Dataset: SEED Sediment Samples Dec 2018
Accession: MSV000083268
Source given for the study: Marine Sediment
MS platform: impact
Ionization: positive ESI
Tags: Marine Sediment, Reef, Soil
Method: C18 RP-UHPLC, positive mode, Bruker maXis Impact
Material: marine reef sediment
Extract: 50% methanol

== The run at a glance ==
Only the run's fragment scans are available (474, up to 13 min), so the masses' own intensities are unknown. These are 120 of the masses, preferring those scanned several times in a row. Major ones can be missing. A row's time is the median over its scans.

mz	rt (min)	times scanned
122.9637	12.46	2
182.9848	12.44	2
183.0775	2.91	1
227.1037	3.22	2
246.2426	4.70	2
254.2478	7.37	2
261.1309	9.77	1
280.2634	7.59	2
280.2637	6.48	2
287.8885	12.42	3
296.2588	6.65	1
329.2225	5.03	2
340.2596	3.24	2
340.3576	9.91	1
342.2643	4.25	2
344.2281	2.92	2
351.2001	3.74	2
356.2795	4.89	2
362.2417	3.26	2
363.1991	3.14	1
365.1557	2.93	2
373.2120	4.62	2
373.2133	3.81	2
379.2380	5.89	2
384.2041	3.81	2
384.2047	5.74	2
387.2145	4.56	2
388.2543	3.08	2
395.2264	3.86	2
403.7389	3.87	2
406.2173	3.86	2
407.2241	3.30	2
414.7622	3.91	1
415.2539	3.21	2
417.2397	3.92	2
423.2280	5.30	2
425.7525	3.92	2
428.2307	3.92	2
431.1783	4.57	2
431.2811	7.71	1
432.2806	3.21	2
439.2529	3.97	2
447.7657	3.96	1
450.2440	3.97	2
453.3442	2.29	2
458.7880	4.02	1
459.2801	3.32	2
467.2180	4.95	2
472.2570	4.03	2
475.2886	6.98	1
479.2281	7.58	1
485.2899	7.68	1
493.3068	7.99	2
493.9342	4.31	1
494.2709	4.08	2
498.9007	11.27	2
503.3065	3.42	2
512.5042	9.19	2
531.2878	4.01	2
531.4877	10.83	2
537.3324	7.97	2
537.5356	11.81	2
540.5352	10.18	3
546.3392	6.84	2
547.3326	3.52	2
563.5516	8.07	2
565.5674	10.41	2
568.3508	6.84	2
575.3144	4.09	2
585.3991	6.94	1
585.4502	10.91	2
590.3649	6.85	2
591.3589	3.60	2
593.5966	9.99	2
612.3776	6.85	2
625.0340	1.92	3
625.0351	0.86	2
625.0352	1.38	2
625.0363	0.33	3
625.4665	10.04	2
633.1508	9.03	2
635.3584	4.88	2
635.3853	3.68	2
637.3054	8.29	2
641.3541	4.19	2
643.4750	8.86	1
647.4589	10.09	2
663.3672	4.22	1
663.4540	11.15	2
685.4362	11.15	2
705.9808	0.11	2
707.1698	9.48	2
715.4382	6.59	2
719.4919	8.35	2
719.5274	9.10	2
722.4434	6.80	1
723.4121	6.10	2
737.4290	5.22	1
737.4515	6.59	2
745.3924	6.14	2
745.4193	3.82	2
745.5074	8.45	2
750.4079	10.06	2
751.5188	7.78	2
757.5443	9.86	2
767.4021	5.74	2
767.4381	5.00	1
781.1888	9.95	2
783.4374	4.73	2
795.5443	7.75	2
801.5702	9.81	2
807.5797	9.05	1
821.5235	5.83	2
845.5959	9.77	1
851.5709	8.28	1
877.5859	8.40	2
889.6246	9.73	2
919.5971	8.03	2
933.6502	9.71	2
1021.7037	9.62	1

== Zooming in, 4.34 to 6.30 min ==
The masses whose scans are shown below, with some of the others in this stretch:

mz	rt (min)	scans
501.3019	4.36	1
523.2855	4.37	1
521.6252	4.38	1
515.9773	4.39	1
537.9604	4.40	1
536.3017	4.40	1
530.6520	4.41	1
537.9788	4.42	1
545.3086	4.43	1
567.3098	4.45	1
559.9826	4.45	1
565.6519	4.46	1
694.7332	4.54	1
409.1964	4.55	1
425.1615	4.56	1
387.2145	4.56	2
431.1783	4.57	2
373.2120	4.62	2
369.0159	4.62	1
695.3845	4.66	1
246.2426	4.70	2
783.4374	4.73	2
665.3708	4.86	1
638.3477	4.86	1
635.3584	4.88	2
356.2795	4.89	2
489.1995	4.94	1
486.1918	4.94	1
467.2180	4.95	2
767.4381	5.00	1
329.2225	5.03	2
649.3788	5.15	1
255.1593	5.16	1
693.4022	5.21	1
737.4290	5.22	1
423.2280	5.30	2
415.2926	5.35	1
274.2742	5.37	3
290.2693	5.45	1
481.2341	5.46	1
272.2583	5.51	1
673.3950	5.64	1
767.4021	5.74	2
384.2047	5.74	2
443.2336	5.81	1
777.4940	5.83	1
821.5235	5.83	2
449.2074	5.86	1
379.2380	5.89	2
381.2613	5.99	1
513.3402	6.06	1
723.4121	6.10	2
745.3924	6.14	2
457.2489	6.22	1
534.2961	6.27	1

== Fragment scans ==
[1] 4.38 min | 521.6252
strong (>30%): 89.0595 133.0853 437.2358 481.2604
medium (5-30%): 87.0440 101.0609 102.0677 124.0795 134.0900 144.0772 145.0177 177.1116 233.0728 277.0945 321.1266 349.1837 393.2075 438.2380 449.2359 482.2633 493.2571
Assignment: Small ions: 89.0595 C4H9O2+, 87.0440 C4H7O2+. Possible markers: 89.0595 (polyethylene glycol unit).

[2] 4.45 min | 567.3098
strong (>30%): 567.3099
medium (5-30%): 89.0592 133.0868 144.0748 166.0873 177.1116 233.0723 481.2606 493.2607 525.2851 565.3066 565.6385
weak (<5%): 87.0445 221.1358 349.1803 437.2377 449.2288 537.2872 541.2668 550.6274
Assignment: Small ions: 89.0592 C4H9O2+, 87.0445 C4H7O2+. Possible markers: 89.0592 (polyethylene glycol unit).

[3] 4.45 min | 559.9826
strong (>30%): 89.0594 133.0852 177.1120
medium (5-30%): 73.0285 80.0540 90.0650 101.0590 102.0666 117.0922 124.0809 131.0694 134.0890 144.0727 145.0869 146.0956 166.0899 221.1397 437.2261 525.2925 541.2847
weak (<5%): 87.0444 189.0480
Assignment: Small ions: 89.0594 C4H9O2+, 73.0285 C3H5O2+. Possible markers: 89.0594 (polyethylene glycol unit).

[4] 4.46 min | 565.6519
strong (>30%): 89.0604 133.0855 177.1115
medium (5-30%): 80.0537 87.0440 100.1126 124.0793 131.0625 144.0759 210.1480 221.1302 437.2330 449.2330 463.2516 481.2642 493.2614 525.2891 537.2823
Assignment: Small ions: 133.0855 C6H13O3+, 87.0440 C4H7O2+. Possible markers: 133.0855 (polyethylene glycol unit).

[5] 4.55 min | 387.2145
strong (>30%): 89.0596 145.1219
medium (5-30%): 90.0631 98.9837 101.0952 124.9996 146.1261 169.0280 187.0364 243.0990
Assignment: Likely bis[2-(2-butoxyethoxy)ethyl] hydrogen phosphate, CCCCOCCOCCOP(=O)(O)OCCOCCOCCCC (C16H35O8P, [M+H]+).
Chance of each structure for C16H35O8P [M+H]+:
- bis[2-(2-butoxyethoxy)ethyl] hydrogen phosphate, CCCCOCCOCCOP(=O)(O)OCCOCCOCCCC: 0.70
- something else: 0.30
Assigned peaks:
- 243.0990 C8H20O6P+ (piece *OP(=O)(O)OCCOCCOCCCC)
- 187.0364 C4H12O6P+
- 145.1219 C8H17O2+ (piece *CCOCCOCCCC)
- 124.9996 C2H6O4P+
- 101.0952 C6H13O+ (piece *CCOCCCC)
- 98.9837 H4O4P+
- 89.0596 C4H9O2+

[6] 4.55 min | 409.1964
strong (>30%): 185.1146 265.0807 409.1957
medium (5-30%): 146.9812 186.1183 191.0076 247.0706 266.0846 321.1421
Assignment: Appears at about the same time as scan 5, and together they fit one molecule, C16H35O8P, as [M+H]+ there and [M+Na]+ here. Tentatively bis[2-(2-butoxyethoxy)ethyl] hydrogen phosphate, CCCCOCCOCCOP(=O)(O)OCCOCCOCCCC (C16H35O8P, [M+Na]+). Class: Organic phosphoric acids and derivatives.
Chance of each structure for C16H35O8P [M+Na]+:
- bis[2-(2-butoxyethoxy)ethyl] hydrogen phosphate, CCCCOCCOCCOP(=O)(O)OCCOCCOCCCC: 0.69
- something else: 0.31
Assigned peaks:
- 409.1957 C16H35NaO8P+ precursor
- 321.1421 C12H27NaO6P+
- 265.0807 C8H19NaO6P+
- 247.0706 C8H17NaO5P+
- 191.0076 C4H9NaO5P+
- 185.1146 C8H18NaO3+
- 146.9812 C2H5NaO4P+

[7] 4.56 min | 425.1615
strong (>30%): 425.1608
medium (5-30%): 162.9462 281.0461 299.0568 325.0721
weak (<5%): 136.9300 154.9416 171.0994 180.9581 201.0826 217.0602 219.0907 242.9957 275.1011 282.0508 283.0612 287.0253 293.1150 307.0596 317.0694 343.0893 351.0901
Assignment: Likely metal adduct ion.

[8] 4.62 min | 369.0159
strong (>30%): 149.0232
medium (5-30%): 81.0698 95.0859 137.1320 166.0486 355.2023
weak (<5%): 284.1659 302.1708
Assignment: Small ions: 137.1320 C10H17+, 95.0859 C7H11+, 81.0698 C6H9+.

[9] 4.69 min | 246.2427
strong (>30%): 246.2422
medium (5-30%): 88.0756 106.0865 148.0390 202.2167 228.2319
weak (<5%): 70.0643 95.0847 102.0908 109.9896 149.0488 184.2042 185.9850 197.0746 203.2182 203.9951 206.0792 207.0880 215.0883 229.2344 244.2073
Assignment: The ion is C14H32NO2+. A better scan would help confirm this.
Assigned peaks:
- 246.2422 C14H32NO2+ precursor
- 228.2319 C14H30NO+
- 202.2167 C12H28NO+
- 95.0847 C7H11+

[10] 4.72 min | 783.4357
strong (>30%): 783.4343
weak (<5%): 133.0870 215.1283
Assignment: The ion is C35H68NaO17+. Another ion of the same compound would help confirm this.

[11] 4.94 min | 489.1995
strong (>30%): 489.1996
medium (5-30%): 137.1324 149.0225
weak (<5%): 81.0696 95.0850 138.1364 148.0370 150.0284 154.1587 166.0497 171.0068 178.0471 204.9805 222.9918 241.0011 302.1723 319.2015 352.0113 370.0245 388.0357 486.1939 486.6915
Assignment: Ion C26H30N2NaO6+, likely [M+Na]+ of C26H30N2O6; structure open. Another ion of the same compound would help confirm this.
Assigned peaks:
- 489.1996 C26H30N2NaO6+ precursor
- 319.2015 C18H27N2O3+
- 302.1723 C16H25NNaO3+
- 178.0471 C7H9NNaO3+
- 166.0497 C8H8NO3+
- 154.1587 C10H20N+
- 149.0225 C8H5O3+
- 148.0370 C6H7NNaO2+
- 137.1324 C10H17+
- 95.0850 C7H11+
- 81.0696 C6H9+

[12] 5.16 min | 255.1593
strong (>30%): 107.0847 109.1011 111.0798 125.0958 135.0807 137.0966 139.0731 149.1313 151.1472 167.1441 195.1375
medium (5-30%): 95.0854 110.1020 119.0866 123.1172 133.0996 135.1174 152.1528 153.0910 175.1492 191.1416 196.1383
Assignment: Ion C14H23O4+, likely [M+H]+ of C14H22O4; structure open.
Assigned peaks:
- 195.1375 C12H19O2+
- 153.0910 C9H13O2+
- 151.1472 C11H19+
- 149.1313 C11H17+
- 137.0966 C9H13O+
- 135.1174 C10H15+
- 135.0807 C9H11O+
- 125.0958 C8H13O+
- 123.1172 C9H15+
- 111.0798 C7H11O+
- 109.1011 C8H13+
- 107.0847 C8H11+
- 95.0854 C7H11+

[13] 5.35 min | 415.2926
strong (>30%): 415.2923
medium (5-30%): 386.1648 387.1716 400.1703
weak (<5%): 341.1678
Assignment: Best ion formula, uncertain: C23H40N2NaO3+. Another ion of the same compound would help confirm this.

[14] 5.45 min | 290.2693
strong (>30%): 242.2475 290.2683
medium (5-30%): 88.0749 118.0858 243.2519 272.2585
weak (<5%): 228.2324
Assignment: Best ion formula, uncertain: C16H36NO3+.
Chance of each structure for C16H36NO3 [M]+:
- dodecyl-hydroxy-bis(2-hydroxyethyl)azanium, CCCCCCCCCCCC[N+](O)(CCO)CCO: 0.43
- something else: 0.57
Assigned peaks:
- 290.2683 C16H36NO3+ precursor
- 272.2585 C16H34NO2+
- 242.2475 C15H32NO+
- 228.2324 C14H30NO+
- 118.0858 C5H12NO2+
- 88.0749 C4H10NO+

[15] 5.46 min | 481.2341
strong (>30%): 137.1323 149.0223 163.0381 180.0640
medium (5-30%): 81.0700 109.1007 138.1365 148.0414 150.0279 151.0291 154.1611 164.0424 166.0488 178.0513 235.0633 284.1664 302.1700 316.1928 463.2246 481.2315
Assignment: Small ions: 137.1323 C10H17+, 109.1007 C8H13+, 81.0700 C6H9+.

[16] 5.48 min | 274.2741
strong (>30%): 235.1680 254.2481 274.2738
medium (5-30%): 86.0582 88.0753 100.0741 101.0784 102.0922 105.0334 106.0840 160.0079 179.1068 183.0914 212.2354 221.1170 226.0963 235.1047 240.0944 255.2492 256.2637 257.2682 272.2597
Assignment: The ion is C16H36NO2+.

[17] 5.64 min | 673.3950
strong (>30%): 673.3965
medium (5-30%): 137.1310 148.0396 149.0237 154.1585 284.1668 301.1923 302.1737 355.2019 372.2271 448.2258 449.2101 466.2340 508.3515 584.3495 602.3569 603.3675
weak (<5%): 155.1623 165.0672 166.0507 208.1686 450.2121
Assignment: Best ion formula, uncertain: C39H53N4O6+.
Assigned peaks:
- 673.3965 C39H53N4O6+ precursor
- 602.3569 C36H48N3O5+
- 508.3515 C31H46N3O3+
- 466.2340 C26H32N3O5+
- 372.2271 C21H30N3O3+
- 355.2019 C21H27N2O3+
- 302.1737 C18H24NO3+
- 208.1686 C13H22NO+
- 154.1585 C10H20N+
- 149.0237 C8H5O3+
- 148.0396 C8H6NO2+

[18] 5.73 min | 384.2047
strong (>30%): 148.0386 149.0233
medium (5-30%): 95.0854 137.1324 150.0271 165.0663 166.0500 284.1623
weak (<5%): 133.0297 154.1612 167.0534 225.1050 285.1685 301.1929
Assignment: Small ions: 137.1324 C10H17+, 95.0854 C7H11+.

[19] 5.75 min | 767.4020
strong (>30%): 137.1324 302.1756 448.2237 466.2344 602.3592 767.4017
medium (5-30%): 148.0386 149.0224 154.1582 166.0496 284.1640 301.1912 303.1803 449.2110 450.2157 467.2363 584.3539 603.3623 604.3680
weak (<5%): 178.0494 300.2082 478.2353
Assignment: Ion C44H55N4O8+, likely [M+H]+ of C44H54N4O8; structure open.
Assigned peaks:
- 767.4017 C44H55N4O8+ precursor
- 602.3592 C36H48N3O5+
- 584.3539 C32H48N4O6+•
- 449.2110 C31H29O3+
- 302.1756 C18H24NO3+
- 301.1912 C18H25N2O2+
- 284.1640 C18H22NO2+
- 178.0494 C9H8NO3+
- 166.0496 C8H8NO3+
- 154.1582 C10H20N+
- 149.0224 C8H5O3+
- 148.0386 C8H6NO2+
- 137.1324 C10H17+

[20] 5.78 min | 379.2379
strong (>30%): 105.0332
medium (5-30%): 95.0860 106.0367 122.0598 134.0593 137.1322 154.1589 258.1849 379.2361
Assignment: Tentatively N-[(5-benzamido-1,3,3-trimethylcyclohexyl)methyl]benzamide, CC1(C)CC(NC(=O)c2ccccc2)CC(C)(CNC(=O)c2ccccc2)C1 (C24H30N2O2, [M+H]+).
Chance of each structure for C24H30N2O2 [M+H]+:
- N-[(5-benzamido-1,3,3-trimethylcyclohexyl)methyl]benzamide, CC1(C)CC(NC(=O)c2ccccc2)CC(C)(CNC(=O)c2ccccc2)C1: 0.65
- N-[4-(2-benzamidopropan-2-yl)-1-methylcyclohexyl]benzamide, CC1(NC(=O)c2ccccc2)CCC(C(C)(C)NC(=O)c2ccccc2)CC1: 0.04
- something else: 0.31
Assigned peaks:
- 379.2361 C24H31N2O2+ precursor
- 258.1849 C17H24NO+
- 154.1589 C10H20N+
- 137.1322 C10H17+
- 134.0593 C8H8NO+
- 122.0598 C7H8NO+
- 105.0332 C7H5O+
- 95.0860 C7H11+

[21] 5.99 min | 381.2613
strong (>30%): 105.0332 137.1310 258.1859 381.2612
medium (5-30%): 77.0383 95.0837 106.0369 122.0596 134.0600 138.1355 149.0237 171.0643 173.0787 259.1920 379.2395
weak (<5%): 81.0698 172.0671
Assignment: Small ions: 122.0596 C7H8NO+, 77.0383 C6H5+.

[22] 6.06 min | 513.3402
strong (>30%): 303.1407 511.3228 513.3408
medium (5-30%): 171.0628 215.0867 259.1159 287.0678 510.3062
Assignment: Best ion formula, uncertain: C26H50NaO8+. A better scan would help confirm this.

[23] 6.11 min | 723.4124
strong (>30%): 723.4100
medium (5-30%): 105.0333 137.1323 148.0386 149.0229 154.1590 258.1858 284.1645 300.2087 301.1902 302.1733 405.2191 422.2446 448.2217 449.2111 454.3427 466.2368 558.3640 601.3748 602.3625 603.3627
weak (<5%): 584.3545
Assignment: Ion C43H55N4O6+, likely [M+H]+ of C43H54N4O6; structure open.
Assigned peaks:
- 723.4100 C43H55N4O6+ precursor
- 602.3625 C41H48NO3+
- 601.3748 C36H49N4O4+
- 584.3545 C32H48N4O6+•
- 466.2368 C31H32NO3+
- 454.3427 C28H44N3O2+
- 449.2111 C31H29O3+
- 448.2217 C26H30N3O4+
- 405.2191 C28H27N3+•
- 302.1733 C16H22N4O2+•
- 301.1902 C18H25N2O2+
- 300.2087 C20H28O2+•
- 284.1645 C18H22NO2+
- 258.1858 C17H24NO+
- 154.1590 C10H20N+
- 149.0229 C8H5O3+
- 148.0386 C8H6NO2+
- 137.1323 C10H17+
- 105.0333 C7H5O+

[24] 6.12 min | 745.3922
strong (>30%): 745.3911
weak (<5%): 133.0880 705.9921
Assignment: Appears at about the same time as scan 23, and together they fit one molecule, C43H54N4O6, as [M+H]+ there and [M+Na]+ here. So this ion is probably C43H54N4NaO6+.

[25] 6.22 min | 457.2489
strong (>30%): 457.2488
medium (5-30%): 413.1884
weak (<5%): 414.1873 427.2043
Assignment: The ion is C29H33N2O3+. A better scan would help confirm this.

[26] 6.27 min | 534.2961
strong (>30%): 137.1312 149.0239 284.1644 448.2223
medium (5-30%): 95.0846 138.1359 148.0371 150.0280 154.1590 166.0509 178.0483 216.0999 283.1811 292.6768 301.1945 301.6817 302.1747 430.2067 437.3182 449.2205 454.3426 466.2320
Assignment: Losses from the precursor: C5H8 to 466.2320. Small ions: 154.1590 C10H20N+.

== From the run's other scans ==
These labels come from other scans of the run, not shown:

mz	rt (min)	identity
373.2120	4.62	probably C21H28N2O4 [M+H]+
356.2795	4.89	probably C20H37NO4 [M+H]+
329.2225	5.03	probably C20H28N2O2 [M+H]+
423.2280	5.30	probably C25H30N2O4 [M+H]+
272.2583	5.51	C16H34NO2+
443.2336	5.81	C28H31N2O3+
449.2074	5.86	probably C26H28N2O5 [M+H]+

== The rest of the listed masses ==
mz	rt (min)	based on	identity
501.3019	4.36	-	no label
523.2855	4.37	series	probably an ethoxylated polymer, one of a series 44.026 Da apart in neutral mass
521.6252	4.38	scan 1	no label
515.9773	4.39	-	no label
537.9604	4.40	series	probably an ethoxylated polymer, one of a series 44.026 Da apart in neutral mass
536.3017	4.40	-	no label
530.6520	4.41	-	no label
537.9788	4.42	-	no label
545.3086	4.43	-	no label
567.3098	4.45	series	probably an ethoxylated polymer, one of a series 44.026 Da apart in neutral mass
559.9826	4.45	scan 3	no label
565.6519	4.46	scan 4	no label
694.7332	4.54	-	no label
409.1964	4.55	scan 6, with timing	probably [M+Na]+ of the molecule that gives 387.2145 (C16H35O8P), usually a lab contaminant
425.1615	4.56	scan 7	probably a metal adduct ion
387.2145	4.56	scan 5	likely bis[2-(2-butoxyethoxy)ethyl] hydrogen phosphate, C16H35O8P [M+H]+, usually a lab contaminant
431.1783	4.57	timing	probably [M+2Na-H]+ of the molecule that gives 387.2145 (C16H35O8P), usually a lab contaminant
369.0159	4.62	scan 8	no label
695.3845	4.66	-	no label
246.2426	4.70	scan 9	probably C14H32NO2+
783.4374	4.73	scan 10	probably C35H68NaO17+
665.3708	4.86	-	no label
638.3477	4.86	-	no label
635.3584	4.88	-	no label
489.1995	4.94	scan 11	probably C26H30N2O6 [M+Na]+
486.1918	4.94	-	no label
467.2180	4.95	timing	probably [M+H]+ of the molecule that gives 489.1995 (C26H30N2O6)
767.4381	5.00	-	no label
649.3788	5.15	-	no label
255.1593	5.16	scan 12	probably C14H22O4 [M+H]+
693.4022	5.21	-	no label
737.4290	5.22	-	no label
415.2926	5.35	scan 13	tentatively C23H40N2NaO3+
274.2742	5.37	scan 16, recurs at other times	probably C16H36NO2+ (perhaps background, or a peak's tail)
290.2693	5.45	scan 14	tentatively C16H36NO3+
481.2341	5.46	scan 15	no label
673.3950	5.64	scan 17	tentatively C39H53N4O6+
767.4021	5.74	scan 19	probably C44H54N4O8 [M+H]+
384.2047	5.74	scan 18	no label
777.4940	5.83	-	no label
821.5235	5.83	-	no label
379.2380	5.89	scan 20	tentatively N-[(5-benzamido-1,3,3-trimethylcyclohexyl)methyl]benzamide, C24H30N2O2 [M+H]+, usually a lab contaminant
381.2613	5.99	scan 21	no label
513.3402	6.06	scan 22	tentatively C26H50NaO8+
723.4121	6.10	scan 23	probably C43H54N4O6 [M+H]+
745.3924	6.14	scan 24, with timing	probably [M+Na]+ of the molecule that gives 723.4121 (C43H54N4O6)
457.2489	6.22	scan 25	probably C29H33N2O3+
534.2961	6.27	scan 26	no label

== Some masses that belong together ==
- At 4.56 min, 3 masses probably come from one molecule, likely bis[2-(2-butoxyethoxy)ethyl] hydrogen phosphate (C16H35O8P), usually a lab contaminant: 387.2145 [M+H]+, 409.1964 [M+Na]+ and 431.1783 [M+2Na-H]+.
- At 4.94 min, 2 masses probably come from one molecule, C26H30N2O6: 489.1995 [M+Na]+ and 467.2180 [M+H]+.
- At 6.10 min, 2 masses probably come from one molecule, C43H54N4O6: 723.4121 [M+H]+ and 745.3924 [M+Na]+.